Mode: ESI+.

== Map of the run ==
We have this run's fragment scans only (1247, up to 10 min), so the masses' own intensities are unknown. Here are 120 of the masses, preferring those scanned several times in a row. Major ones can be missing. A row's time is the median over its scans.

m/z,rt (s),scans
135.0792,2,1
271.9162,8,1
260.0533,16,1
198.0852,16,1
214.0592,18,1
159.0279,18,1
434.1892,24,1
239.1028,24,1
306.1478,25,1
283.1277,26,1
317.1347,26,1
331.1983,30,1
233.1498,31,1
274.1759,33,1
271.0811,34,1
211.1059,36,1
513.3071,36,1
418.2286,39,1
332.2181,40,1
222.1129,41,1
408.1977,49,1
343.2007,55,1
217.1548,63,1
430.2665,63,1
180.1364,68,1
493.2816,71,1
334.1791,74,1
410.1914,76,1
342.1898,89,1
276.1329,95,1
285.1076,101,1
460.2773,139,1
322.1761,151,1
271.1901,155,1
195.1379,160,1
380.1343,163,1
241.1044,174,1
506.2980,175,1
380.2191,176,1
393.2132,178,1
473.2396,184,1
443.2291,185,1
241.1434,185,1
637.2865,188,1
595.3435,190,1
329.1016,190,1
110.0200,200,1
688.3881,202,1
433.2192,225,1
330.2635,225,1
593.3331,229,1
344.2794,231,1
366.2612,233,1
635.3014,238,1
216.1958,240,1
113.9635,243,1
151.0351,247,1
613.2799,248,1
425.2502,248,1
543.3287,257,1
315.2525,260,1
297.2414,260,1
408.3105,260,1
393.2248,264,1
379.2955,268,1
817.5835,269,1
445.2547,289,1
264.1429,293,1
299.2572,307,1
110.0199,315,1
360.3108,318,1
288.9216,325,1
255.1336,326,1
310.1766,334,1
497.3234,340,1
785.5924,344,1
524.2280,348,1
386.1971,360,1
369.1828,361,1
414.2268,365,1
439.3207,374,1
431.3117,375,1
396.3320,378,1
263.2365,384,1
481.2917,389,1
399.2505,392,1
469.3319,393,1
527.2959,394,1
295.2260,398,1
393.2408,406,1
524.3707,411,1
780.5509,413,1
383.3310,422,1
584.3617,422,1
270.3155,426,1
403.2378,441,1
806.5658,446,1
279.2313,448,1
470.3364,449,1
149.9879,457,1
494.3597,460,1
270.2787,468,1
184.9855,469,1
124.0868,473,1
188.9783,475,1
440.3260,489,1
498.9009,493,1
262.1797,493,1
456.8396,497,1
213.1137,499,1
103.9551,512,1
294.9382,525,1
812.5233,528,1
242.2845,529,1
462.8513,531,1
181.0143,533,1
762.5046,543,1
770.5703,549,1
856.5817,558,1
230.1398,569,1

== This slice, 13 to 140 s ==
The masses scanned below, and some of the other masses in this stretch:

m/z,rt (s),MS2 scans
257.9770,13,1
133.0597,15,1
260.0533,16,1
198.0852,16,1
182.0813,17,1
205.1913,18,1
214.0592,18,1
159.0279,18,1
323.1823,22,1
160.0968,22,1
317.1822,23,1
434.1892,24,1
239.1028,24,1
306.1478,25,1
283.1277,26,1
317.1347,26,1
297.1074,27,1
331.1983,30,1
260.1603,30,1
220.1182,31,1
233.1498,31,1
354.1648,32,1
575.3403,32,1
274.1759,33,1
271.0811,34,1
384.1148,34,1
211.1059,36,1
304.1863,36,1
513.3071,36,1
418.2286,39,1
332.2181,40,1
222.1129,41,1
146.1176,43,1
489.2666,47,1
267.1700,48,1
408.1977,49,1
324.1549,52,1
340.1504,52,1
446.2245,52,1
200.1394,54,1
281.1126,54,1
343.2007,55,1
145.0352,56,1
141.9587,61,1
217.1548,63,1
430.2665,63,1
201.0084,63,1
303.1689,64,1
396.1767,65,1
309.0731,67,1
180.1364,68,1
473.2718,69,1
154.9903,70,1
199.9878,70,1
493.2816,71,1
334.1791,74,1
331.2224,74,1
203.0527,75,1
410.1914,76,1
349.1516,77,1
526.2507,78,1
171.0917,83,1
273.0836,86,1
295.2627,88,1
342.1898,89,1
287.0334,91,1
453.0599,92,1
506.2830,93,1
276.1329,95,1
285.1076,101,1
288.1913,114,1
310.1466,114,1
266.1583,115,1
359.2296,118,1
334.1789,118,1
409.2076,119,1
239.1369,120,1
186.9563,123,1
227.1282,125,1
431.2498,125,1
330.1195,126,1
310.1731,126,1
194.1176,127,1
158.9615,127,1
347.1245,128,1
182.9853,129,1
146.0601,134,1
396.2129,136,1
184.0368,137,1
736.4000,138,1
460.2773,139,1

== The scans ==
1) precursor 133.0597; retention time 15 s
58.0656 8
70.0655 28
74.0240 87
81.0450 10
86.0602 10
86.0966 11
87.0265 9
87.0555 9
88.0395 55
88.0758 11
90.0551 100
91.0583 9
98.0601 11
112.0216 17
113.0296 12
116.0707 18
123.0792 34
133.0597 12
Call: Mass differences fit HNCO to 90.0551, CH3NO to 88.0395. By mass alone: 90.0551 C3H8NO2+, 88.0395 C3H6NO2+, 87.0555 C3H7N2O+, 86.0602 C4H8NO+, 81.0450 C4H5N2+, 74.0240 C2H4NO2+, 70.0655 C4H8N+, 58.0656 C3H8N+. Commonly read as 70.0655 (proline immonium), though other structures fit.

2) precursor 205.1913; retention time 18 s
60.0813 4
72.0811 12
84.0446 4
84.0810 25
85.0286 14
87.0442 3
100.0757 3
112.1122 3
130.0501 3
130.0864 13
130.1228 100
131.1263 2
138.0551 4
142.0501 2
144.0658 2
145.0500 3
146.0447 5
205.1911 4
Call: [M+H]+ of C10H24N2O2; best candidate, uncertain: 3-[4-(3-hydroxypropylamino)butylamino]propan-1-ol, OCCCNCCCCNCCCO. (p = 0.63).
Peak assignments:
  205.1911: precursor
  130.1228: C7H16NO+ (C3H9NO lost)
  85.0286: C4H5O2+
  84.0810: C5H10N+
  84.0446: C4H6NO+
  72.0811: C4H10N+
Candidates for C10H24N2O2 [M+H]+, with the chance of each:
  3-[4-(3-hydroxypropylamino)butylamino]propan-1-ol, OCCCNCCCCNCCCO, p=0.63
  none of these, p=0.37

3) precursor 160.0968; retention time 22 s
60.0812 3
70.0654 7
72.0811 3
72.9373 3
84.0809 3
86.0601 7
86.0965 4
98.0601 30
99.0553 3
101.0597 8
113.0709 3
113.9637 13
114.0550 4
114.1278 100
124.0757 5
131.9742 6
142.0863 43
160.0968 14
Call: C7H14NO3+; most likely C7H13NO3 as [M+H]+. No structure assigned.

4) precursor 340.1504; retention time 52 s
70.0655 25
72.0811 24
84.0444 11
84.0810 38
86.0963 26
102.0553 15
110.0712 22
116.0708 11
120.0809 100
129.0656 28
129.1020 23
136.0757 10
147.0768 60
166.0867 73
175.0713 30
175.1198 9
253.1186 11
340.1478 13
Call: [M+H]+ of C15H21N3O6; a weak lead is Ser-Ser-Phe, NC(CO)C(=O)NC(CO)C(=O)NC(Cc1ccccc1)C(=O)O or something close to it. (p = 0.60).
Peak assignments:
  340.1478: precursor
  253.1186: C12H17N2O4+ (C3H5NO2 lost)
  175.0713: C6H11N2O4+
  166.0867: C9H12NO2+
  147.0768: C5H11N2O3+
  136.0757: C8H10NO+
  129.1020: C6H13N2O+
  129.0656: C5H9N2O2+
  120.0809: C8H10N+
  116.0708: C5H10NO2+
  110.0712: C5H8N3+
  102.0553: C4H8NO2+
  86.0963: C5H12N+
  84.0810: C5H10N+
  84.0444: C4H6NO+
  72.0811: C4H10N+
  70.0655: C4H8N+

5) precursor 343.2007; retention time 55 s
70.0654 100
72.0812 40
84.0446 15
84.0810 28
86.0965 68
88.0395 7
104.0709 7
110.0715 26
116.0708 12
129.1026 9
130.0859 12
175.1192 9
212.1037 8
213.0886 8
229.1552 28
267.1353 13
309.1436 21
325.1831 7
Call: Ranked ion formulas (unconfirmed): C20H27N2O3+, score 0.20. By mass alone: 129.1026 C6H13N2O+, 116.0708 C5H10NO2+, 104.0709 C4H10NO2+, 88.0395 C3H6NO2+, 86.0965 C5H12N+, 84.0810 C5H10N+, 84.0446 C4H6NO+, 72.0812 C4H10N+, 70.0654 C4H8N+. Commonly read as 86.0965 (leucine or isoleucine immonium), 84.0810 (lysine or pipecolate immonium), 70.0654 (proline immonium), though other structures fit.

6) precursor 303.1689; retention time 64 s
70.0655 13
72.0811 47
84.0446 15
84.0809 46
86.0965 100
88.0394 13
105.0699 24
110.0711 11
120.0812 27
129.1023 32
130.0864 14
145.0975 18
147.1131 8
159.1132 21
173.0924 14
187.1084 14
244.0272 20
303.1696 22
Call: C15H24N2NaO3+; most likely C15H24N2O3 as [M+Na]+. No structure assigned. This ion alone may not settle the call. (p = 0.76).
Peak assignments:
  303.1696: precursor
  173.0924: C7H13N2O3+
  159.1132: C7H15N2O2+
  147.1131: C6H15N2O2+
  145.0975: C6H13N2O2+
  130.0864: C6H12NO2+
  129.1023: C6H13N2O+
  120.0812: C8H10N+
  105.0699: C8H9+
  88.0394: C3H6NO2+
  86.0965: C5H12N+
  84.0809: C5H10N+
  84.0446: C4H6NO+
  72.0811: C4H10N+
  70.0655: C4H8N+

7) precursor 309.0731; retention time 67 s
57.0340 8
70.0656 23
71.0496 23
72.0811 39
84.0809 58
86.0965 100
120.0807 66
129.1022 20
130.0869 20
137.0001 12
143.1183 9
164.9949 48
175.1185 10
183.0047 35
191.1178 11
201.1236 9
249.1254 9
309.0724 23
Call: By mass alone: 120.0807 C8H10N+, 86.0965 C5H12N+, 84.0809 C5H10N+, 72.0811 C4H10N+, 71.0496 C4H7O+, 70.0656 C4H8N+, 57.0340 C3H5O+. Commonly read as 120.0807 (phenylalanine immonium), 86.0965 (leucine or isoleucine immonium), 84.0809 (lysine or pipecolate immonium), though other structures fit.

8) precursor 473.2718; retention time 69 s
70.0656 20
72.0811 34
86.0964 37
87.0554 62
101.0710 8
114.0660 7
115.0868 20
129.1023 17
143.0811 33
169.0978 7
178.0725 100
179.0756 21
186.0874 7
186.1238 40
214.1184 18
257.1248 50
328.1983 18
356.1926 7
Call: Tentative composition C20H37N6O7+. This ion alone may not settle the call. (p = 0.63).
Peak assignments:
  356.1926: C15H26N5O5+
  328.1983: C14H26N5O4+
  257.1248: C10H17N4O4+
  214.1184: C9H16N3O3+
  186.1238: C8H16N3O2+
  186.0874: C7H12N3O3+
  178.0725: C7H8N5O+
  169.0978: C8H13N2O2+
  143.0811: C6H11N2O2+
  129.1023: C6H13N2O+
  115.0868: C5H11N2O+
  114.0660: C4H8N3O+
  101.0710: C4H9N2O+
  87.0554: C3H7N2O+
  86.0964: C5H12N+
  72.0811: C4H10N+
  70.0656: C4H8N+

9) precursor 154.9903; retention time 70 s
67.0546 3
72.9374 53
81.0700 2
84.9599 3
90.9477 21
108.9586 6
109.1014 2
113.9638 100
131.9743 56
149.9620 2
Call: Reads as inorganic or metal-containing ion. (p = 0.80)

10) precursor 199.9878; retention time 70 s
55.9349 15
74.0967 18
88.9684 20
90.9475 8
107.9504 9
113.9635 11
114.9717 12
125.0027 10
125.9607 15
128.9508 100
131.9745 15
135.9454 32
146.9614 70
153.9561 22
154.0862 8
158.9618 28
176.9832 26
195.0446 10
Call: Reads as inorganic or metal-containing ion. (p = 0.80)

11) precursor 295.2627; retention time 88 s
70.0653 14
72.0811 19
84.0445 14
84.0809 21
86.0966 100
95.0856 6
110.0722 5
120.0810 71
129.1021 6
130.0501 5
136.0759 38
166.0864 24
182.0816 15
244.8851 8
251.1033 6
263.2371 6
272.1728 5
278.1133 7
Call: By mass alone: 95.0856 C7H11+, 86.0966 C5H12N+, 84.0809 C5H10N+, 84.0445 C4H6NO+, 72.0811 C4H10N+, 70.0653 C4H8N+. Commonly read as 86.0966 (leucine or isoleucine immonium), 84.0809 (lysine or pipecolate immonium), though other structures fit.

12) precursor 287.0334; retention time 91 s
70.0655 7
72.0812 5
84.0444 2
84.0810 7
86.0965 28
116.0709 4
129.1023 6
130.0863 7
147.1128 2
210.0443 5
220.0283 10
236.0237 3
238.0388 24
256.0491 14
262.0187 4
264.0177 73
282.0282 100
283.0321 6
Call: By mass alone: 86.0965 C5H12N+, 84.0810 C5H10N+, 70.0655 C4H8N+. Commonly read as 86.0965 (leucine or isoleucine immonium), though other structures fit.

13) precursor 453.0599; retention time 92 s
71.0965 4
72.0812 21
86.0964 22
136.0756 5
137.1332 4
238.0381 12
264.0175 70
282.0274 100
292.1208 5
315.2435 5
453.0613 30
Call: Ranked ion formulas (unconfirmed): C18H17N2O10S+, score 0.76. Top candidate: [M+H]+ of C18H16N2O10S. If C18H17N2O10S+: fragments: 282.0274 C8H12NO8S+, 264.0175 C8H10NO7S+, 136.0756 C8H10NO+, 72.0812 C4H10N+.

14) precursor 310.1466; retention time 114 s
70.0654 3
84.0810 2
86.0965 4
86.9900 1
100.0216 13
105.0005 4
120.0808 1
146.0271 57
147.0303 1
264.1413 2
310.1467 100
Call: C16H24NO3S+; most likely C16H23NO3S as [M+H]+. No structure assigned. A better scan would help confirm this. (p = 0.74).
Peak assignments:
  310.1467: precursor
  146.0271: C5H8NO2S+
  105.0005: C3H5O2S+
  100.0216: C4H6NS+
  86.0965: C5H12N+
  70.0654: C4H8N+

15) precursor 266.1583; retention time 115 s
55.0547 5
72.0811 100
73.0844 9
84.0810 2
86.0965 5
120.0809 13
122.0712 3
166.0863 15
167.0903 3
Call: [M+H]+ of C14H20N2O3; a weak lead is Valylphenylalanine, CC(C)C(N)C(=O)NC(Cc1ccccc1)C(=O)O or something close to it. The selected precursor is its M+1 isotope peak. (p = 0.67)

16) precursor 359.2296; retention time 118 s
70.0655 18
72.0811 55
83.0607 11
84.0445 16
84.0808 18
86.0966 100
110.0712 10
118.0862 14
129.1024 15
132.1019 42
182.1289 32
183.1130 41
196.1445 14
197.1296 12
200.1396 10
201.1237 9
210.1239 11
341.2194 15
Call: [M+H]+ of C16H30N4O5; a weak lead is Gln-Val-Leu, CC(C)CC(NC(=O)C(NC(=O)C(N)CCC(N)=O)C(C)C)C(=O)O or something close to it. (p = 0.51).
Peak assignments:
  341.2194: C16H29N4O4+ (H2O lost)
  210.1239: C10H16N3O2+
  201.1237: C9H17N2O3+
  200.1396: C9H18N3O2+
  197.1296: C10H17N2O2+
  196.1445: C10H18N3O+
  183.1130: C9H15N2O2+
  182.1289: C9H16N3O+
  132.1019: C6H14NO2+
  129.1024: C6H13N2O+
  118.0862: C5H12NO2+
  110.0712: C5H8N3+
  86.0966: C5H12N+
  84.0808: C5H10N+
  84.0445: C4H6NO+
  83.0607: C4H7N2+
  72.0811: C4H10N+
  70.0655: C4H8N+
Candidates for C16H30N4O5 [M+H]+, with the chance of each:
  Gln-Val-Leu, CC(C)CC(NC(=O)C(NC(=O)C(N)CCC(N)=O)C(C)C)C(=O)O, p=0.33
  Gln-Val-Ile, CCC(C)C(NC(=O)C(NC(=O)C(N)CCC(N)=O)C(C)C)C(=O)O, p=0.12
  none of these, p=0.55

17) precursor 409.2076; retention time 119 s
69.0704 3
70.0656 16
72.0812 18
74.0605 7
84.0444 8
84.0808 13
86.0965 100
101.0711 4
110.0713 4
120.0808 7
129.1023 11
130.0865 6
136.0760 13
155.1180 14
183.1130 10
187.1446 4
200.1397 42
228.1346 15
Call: [M+H]+ of C19H28N4O6; a weak lead is Asn-Ile-Tyr, CCC(C)C(NC(=O)C(N)CC(N)=O)C(=O)NC(Cc1ccc(O)cc1)C(=O)O or something close to it. (p = 0.52).
Peak assignments:
  228.1346: C10H18N3O3+
  200.1397: C9H18N3O2+
  183.1130: C9H15N2O2+
  155.1180: C8H15N2O+
  136.0760: C8H10NO+
  130.0865: C6H12NO2+
  129.1023: C6H13N2O+
  120.0808: C8H10N+
  86.0965: C5H12N+
  84.0808: C5H10N+
  84.0444: C4H6NO+
  74.0605: C3H8NO+
  72.0812: C4H10N+
  70.0656: C4H8N+
Candidates for C19H28N4O6 [M+H]+, with the chance of each:
  Asn-Ile-Tyr, CCC(C)C(NC(=O)C(N)CC(N)=O)C(=O)NC(Cc1ccc(O)cc1)C(=O)O, p=0.18
  Asn-Leu-Tyr, CC(C)CC(NC(=O)C(N)CC(N)=O)C(=O)NC(Cc1ccc(O)cc1)C(=O)O, p=0.04
  Ile-Asn-Tyr, CCC(C)C(N)C(=O)NC(CC(N)=O)C(=O)NC(Cc1ccc(O)cc1)C(=O)O, p=0.04
  none of these, p=0.74

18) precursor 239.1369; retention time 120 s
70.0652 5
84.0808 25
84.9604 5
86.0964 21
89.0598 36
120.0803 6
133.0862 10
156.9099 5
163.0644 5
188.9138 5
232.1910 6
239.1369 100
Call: C10H20N2NaO3+; most likely C10H20N2O3 as [M+Na]+. No structure assigned. (p = 0.86). Class: Carboxylic acids and derivatives. This ion alone may not settle the call.
Peak assignments:
  239.1369: precursor
  133.0862: C6H13O3+
  120.0803: C8H10N+
  89.0598: C4H9O2+
  86.0964: C5H12N+
  84.0808: C5H10N+
  70.0652: C4H8N+

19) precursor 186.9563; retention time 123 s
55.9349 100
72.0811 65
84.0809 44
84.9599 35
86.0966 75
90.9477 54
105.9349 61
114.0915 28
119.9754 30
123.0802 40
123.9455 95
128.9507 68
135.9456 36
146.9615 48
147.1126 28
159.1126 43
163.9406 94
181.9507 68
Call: Reads as inorganic or metal-containing ion. (p = 0.80)

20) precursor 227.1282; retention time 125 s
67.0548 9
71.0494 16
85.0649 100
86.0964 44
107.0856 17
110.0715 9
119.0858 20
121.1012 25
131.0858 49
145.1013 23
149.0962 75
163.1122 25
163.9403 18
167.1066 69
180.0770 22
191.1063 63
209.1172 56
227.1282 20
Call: Mass differences fit H2O to 209.1172, 2 H2O to 191.1063, C2H4O2 to 167.1066, CH2O2 + H2O to 163.1122. By mass alone: 163.1122 C11H15O+, 149.0962 C10H13O+, 121.1012 C9H13+, 119.0858 C9H11+, 107.0856 C8H11+, 86.0964 C5H12N+, 85.0649 C5H9O+, 71.0494 C4H7O+, 67.0548 C5H7+. Commonly read as 86.0964 (leucine or isoleucine immonium), though other structures fit.

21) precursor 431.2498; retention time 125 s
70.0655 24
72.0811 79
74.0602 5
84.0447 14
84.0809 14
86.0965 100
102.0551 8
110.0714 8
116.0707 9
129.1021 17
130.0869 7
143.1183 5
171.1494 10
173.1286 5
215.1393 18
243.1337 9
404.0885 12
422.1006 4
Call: [M+H]+ of C19H34N4O7; a weak lead is CCC(C)C(N)C(=O)NC(C)C(=O)NC(C(=O)NC(CCC(=O)O)C(=O)O)C(C)C or something close to it. (p = 0.51).
Peak assignments:
  243.1337: C11H19N2O4+
  215.1393: C10H19N2O3+
  173.1286: C8H17N2O2+
  171.1494: C9H19N2O+
  143.1183: C7H15N2O+
  130.0869: C6H12NO2+
  129.1021: C6H13N2O+
  116.0707: C5H10NO2+
  110.0714: C5H8N3+
  102.0551: C4H8NO2+
  86.0965: C5H12N+
  84.0809: C5H10N+
  84.0447: C4H6NO+
  74.0602: C3H8NO+
  72.0811: C4H10N+
  70.0655: C4H8N+

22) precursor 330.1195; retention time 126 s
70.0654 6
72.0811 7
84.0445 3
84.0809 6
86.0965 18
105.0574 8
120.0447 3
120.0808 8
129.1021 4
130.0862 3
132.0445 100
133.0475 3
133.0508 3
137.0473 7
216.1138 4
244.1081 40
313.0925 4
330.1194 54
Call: By mass alone: 120.0808 C8H10N+, 86.0965 C5H12N+, 84.0809 C5H10N+, 72.0811 C4H10N+, 70.0654 C4H8N+. Commonly read as 86.0965 (leucine or isoleucine immonium), though other structures fit.

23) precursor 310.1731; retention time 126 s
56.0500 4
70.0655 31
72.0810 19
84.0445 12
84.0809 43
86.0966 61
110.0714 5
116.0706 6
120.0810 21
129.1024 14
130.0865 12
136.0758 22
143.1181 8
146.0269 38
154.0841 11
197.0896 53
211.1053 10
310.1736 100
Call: C13H25N3NaO4+; most likely C13H25N3O4 as [M+Na]+. No structure assigned. (p = 0.76).
Peak assignments:
  310.1736: precursor
  211.1053: C8H16N2NaO3+ (C5H9NO lost)
  197.0896: C7H14N2NaO3+
  154.0841: C6H13NNaO2+
  143.1181: C7H15N2O+
  136.0758: C8H10NO+
  130.0865: C6H12NO2+
  129.1024: C6H13N2O+
  120.0810: C8H10N+
  116.0706: C5H10NO2+
  110.0714: C5H8N3+
  86.0966: C5H12N+
  84.0809: C5H10N+
  84.0445: C4H6NO+
  72.0810: C4H10N+
  70.0655: C4H8N+
  56.0500: C3H6N+

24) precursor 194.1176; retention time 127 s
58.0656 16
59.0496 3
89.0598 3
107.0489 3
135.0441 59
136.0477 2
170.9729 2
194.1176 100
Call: [M]+ of C11H16NO2; best candidate, uncertain: (4-carboxyphenyl)methyl-trimethylazanium, C[N+](C)(C)Cc1ccc(C(=O)O)cc1. (p = 0.57).
Peak assignments:
  194.1176: precursor
  135.0441: C8H7O2+ (C3H9N lost)
  107.0489: C7H7O+ (C4H9NO lost)
  59.0496: C3H7O+
  58.0656: C3H8N+
Candidates for C11H16NO2 [M]+, with the chance of each:
  (4-carboxyphenyl)methyl-trimethylazanium, C[N+](C)(C)Cc1ccc(C(=O)O)cc1, p=0.57
  (3-carboxyphenyl)methyl-trimethylazanium, C[N+](C)(C)Cc1cccc(C(=O)O)c1, p=0.06
  none of these, p=0.37

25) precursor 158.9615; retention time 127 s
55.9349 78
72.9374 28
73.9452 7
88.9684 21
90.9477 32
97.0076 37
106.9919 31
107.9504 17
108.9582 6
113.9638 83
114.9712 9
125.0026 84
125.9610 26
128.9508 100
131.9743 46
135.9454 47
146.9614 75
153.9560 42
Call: Reads as salt cluster ion. (p = 0.80)

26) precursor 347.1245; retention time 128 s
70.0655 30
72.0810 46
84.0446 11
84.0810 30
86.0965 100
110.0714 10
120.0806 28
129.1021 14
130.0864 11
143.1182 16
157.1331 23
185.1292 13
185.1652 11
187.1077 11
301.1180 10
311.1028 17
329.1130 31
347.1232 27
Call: Tentative composition C17H19N2O6+. A better scan would help confirm this. (p = 0.67).
Peak assignments:
  347.1232: precursor
  329.1130: C17H17N2O5+ (H2O lost)
  311.1028: C17H15N2O4+ (2 H2O lost)
  301.1180: C16H17N2O4+ (CH2O2 lost)
  130.0864: C6H12NO2+
  129.1021: C6H13N2O+
  120.0806: C8H10N+
  86.0965: C5H12N+
  84.0810: C5H10N+
  84.0446: C4H6NO+
  72.0810: C4H10N+
  70.0655: C4H8N+
Candidates for C17H18N2O6 [M+H]+, with the chance of each:
  O=C(O)c1cc2c([nH]c3ccccc32)c(C(O)CC(O)C(O)CO)n1 (in silico), p=0.08
  O=C(O)C(O)CC(O)C(O)C(O)c1nccc2c1[nH]c1ccccc12 (in silico), p=0.03
  none of these, p=0.89

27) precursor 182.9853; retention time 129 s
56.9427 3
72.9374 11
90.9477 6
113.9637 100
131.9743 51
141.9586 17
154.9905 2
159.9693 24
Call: Reads as inorganic or metal-containing ion. (p = 0.80)

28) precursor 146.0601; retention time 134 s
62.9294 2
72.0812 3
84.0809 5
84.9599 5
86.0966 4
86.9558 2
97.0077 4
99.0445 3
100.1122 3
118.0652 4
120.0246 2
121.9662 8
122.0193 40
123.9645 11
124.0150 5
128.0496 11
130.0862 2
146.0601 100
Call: Tentative composition C9H8NO+.

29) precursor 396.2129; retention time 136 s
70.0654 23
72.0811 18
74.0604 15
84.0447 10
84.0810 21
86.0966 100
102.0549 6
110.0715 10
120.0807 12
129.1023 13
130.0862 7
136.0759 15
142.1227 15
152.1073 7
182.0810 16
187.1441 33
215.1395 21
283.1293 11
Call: C19H30N3O6+; most likely C19H29N3O6 as [M+H]+. No structure assigned. (p = 0.96).
Peak assignments:
  283.1293: C13H19N2O5+
  215.1395: C10H19N2O3+
  187.1441: C9H19N2O2+
  182.0810: C9H12NO3+
  152.1073: C9H14NO+
  142.1227: C8H16NO+
  136.0759: C8H10NO+
  130.0862: C6H12NO2+
  129.1023: C6H13N2O+
  120.0807: C8H10N+
  110.0715: C5H8N3+
  102.0549: C4H8NO2+
  86.0966: C5H12N+
  84.0810: C5H10N+
  84.0447: C4H6NO+
  74.0604: C3H8NO+
  72.0811: C4H10N+
  70.0654: C4H8N+
Candidates for C19H29N3O6 [M+H]+, with the chance of each:
  Thr-Leu-Tyr, CC(C)CC(NC(=O)C(N)C(C)O)C(=O)NC(Cc1ccc(O)cc1)C(=O)O, p=0.27
  Thr-Ile-Tyr, CCC(C)C(NC(=O)C(N)C(C)O)C(=O)NC(Cc1ccc(O)cc1)C(=O)O, p=0.11
  none of these, p=0.62

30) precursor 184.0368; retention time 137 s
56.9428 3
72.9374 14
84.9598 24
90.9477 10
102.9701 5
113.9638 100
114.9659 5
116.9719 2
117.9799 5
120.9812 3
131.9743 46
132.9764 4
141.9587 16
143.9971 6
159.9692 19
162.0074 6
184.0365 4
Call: Reads as inorganic or metal-containing ion. (p = 0.80)

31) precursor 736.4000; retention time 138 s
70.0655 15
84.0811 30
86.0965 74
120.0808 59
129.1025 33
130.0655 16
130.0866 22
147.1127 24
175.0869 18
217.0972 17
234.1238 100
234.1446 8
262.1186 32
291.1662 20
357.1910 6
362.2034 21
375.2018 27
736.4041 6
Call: Tentative composition C33H54N9O10+. (p = 0.87).
Peak assignments:
  736.4041: precursor
  262.1186: C13H16N3O3+
  234.1446: C9H20N3O4+
  234.1238: C12H16N3O2+
  217.0972: C12H13N2O2+
  175.0869: C10H11N2O+
  147.1127: C6H15N2O2+
  130.0866: C6H12NO2+
  130.0655: C9H8N+
  129.1025: C6H13N2O+
  120.0808: C8H10N+
  86.0965: C5H12N+
  84.0811: C5H10N+
  70.0655: C4H8N+

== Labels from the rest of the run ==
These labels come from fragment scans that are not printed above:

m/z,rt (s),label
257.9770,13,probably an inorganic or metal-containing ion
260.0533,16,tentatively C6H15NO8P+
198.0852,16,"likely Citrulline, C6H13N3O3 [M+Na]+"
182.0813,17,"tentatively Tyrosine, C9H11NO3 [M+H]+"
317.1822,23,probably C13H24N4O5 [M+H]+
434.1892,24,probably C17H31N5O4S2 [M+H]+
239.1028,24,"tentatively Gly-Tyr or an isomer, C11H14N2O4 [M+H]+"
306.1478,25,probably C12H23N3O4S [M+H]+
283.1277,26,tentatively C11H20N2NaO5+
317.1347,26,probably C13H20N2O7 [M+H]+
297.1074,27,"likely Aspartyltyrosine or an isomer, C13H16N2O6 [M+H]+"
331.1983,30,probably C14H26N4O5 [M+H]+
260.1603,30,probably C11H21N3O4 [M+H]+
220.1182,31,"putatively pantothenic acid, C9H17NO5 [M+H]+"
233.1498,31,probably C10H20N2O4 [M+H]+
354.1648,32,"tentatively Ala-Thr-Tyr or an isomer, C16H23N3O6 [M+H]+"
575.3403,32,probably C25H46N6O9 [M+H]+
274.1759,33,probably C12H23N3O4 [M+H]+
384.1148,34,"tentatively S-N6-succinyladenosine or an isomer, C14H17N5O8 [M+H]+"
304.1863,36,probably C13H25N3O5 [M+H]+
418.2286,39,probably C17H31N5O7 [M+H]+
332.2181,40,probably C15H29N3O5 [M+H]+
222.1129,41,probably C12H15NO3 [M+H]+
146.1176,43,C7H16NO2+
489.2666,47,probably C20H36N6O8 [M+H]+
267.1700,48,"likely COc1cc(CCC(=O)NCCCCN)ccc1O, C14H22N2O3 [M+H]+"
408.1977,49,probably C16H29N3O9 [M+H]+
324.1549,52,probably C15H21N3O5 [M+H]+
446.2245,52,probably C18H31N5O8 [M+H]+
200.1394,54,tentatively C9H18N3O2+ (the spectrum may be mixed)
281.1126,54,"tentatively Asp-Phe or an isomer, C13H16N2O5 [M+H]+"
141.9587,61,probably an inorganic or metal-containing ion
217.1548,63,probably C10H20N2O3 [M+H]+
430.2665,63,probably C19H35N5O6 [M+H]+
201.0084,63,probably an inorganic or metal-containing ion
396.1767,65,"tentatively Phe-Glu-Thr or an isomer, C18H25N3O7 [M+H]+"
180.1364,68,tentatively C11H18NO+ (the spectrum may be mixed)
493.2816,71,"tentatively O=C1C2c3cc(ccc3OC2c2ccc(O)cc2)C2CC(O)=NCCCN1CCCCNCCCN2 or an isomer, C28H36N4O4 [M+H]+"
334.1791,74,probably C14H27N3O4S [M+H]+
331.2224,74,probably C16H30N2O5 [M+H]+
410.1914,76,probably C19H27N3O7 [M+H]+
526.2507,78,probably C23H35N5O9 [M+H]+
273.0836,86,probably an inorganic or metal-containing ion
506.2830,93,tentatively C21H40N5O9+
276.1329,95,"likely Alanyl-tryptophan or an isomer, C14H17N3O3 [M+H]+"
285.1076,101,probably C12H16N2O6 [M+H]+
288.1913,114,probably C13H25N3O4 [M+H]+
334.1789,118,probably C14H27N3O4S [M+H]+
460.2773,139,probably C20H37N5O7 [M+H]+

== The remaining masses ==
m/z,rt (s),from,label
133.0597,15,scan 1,unlabelled
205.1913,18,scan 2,"tentatively 3-[4-(3-hydroxypropylamino)butylamino]propan-1-ol, C10H24N2O2 [M+H]+"
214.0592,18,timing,probably [M+K]+ of the molecule that gives 198.0852 (likely Citrulline)
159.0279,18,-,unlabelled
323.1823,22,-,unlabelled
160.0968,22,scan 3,probably C7H13NO3 [M+H]+
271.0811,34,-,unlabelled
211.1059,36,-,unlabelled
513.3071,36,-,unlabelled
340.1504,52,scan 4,"tentatively Ser-Ser-Phe or an isomer, C15H21N3O6 [M+H]+"
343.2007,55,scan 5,unlabelled
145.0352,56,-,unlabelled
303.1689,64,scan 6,probably C15H24N2O3 [M+Na]+
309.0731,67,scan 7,unlabelled
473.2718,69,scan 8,tentatively C20H37N6O7+
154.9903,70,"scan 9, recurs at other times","probably an inorganic or metal-containing ion (perhaps background, or a peak's tail)"
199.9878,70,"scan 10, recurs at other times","probably an inorganic or metal-containing ion (perhaps background, or a peak's tail)"
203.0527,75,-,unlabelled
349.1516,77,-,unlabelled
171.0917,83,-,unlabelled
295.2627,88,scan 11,unlabelled
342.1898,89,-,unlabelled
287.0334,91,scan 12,unlabelled
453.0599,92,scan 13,unlabelled
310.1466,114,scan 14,probably C16H23NO3S [M+H]+
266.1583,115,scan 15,perhaps an isotope peak of C14H21N2O3+
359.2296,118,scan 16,"tentatively Gln-Val-Leu or an isomer, C16H30N4O5 [M+H]+"
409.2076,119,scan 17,"tentatively Asn-Ile-Tyr or an isomer, C19H28N4O6 [M+H]+"
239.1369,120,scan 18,probably C10H20N2O3 [M+Na]+
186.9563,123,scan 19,probably an inorganic or metal-containing ion
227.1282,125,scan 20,unlabelled
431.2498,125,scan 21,"tentatively CCC(C)C(N)C(=O)NC(C)C(=O)NC(C(=O)NC(CCC(=O)O)C(=O)O)C(C)C or an isomer, C19H34N4O7 [M+H]+"
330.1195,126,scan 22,unlabelled
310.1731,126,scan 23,probably C13H25N3O4 [M+Na]+
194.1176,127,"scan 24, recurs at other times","tentatively (4-carboxyphenyl)methyl-trimethylazanium, C11H16NO2 [M]+, usually a lab contaminant (perhaps background, or a peak's tail)"
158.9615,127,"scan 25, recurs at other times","probably a salt cluster ion (perhaps background, or a peak's tail)"
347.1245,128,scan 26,tentatively C17H19N2O6+
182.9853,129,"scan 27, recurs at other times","probably an inorganic or metal-containing ion (perhaps background, or a peak's tail)"
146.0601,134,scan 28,tentatively C9H8NO+
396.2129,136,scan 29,probably C19H29N3O6 [M+H]+
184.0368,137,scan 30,probably an inorganic or metal-containing ion
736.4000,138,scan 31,tentatively C33H54N9O10+

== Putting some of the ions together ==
- At 16 s, 2 masses probably come from one molecule, likely Citrulline (C6H13N3O3): 198.0852 [M+Na]+ and 214.0592 [M+K]+.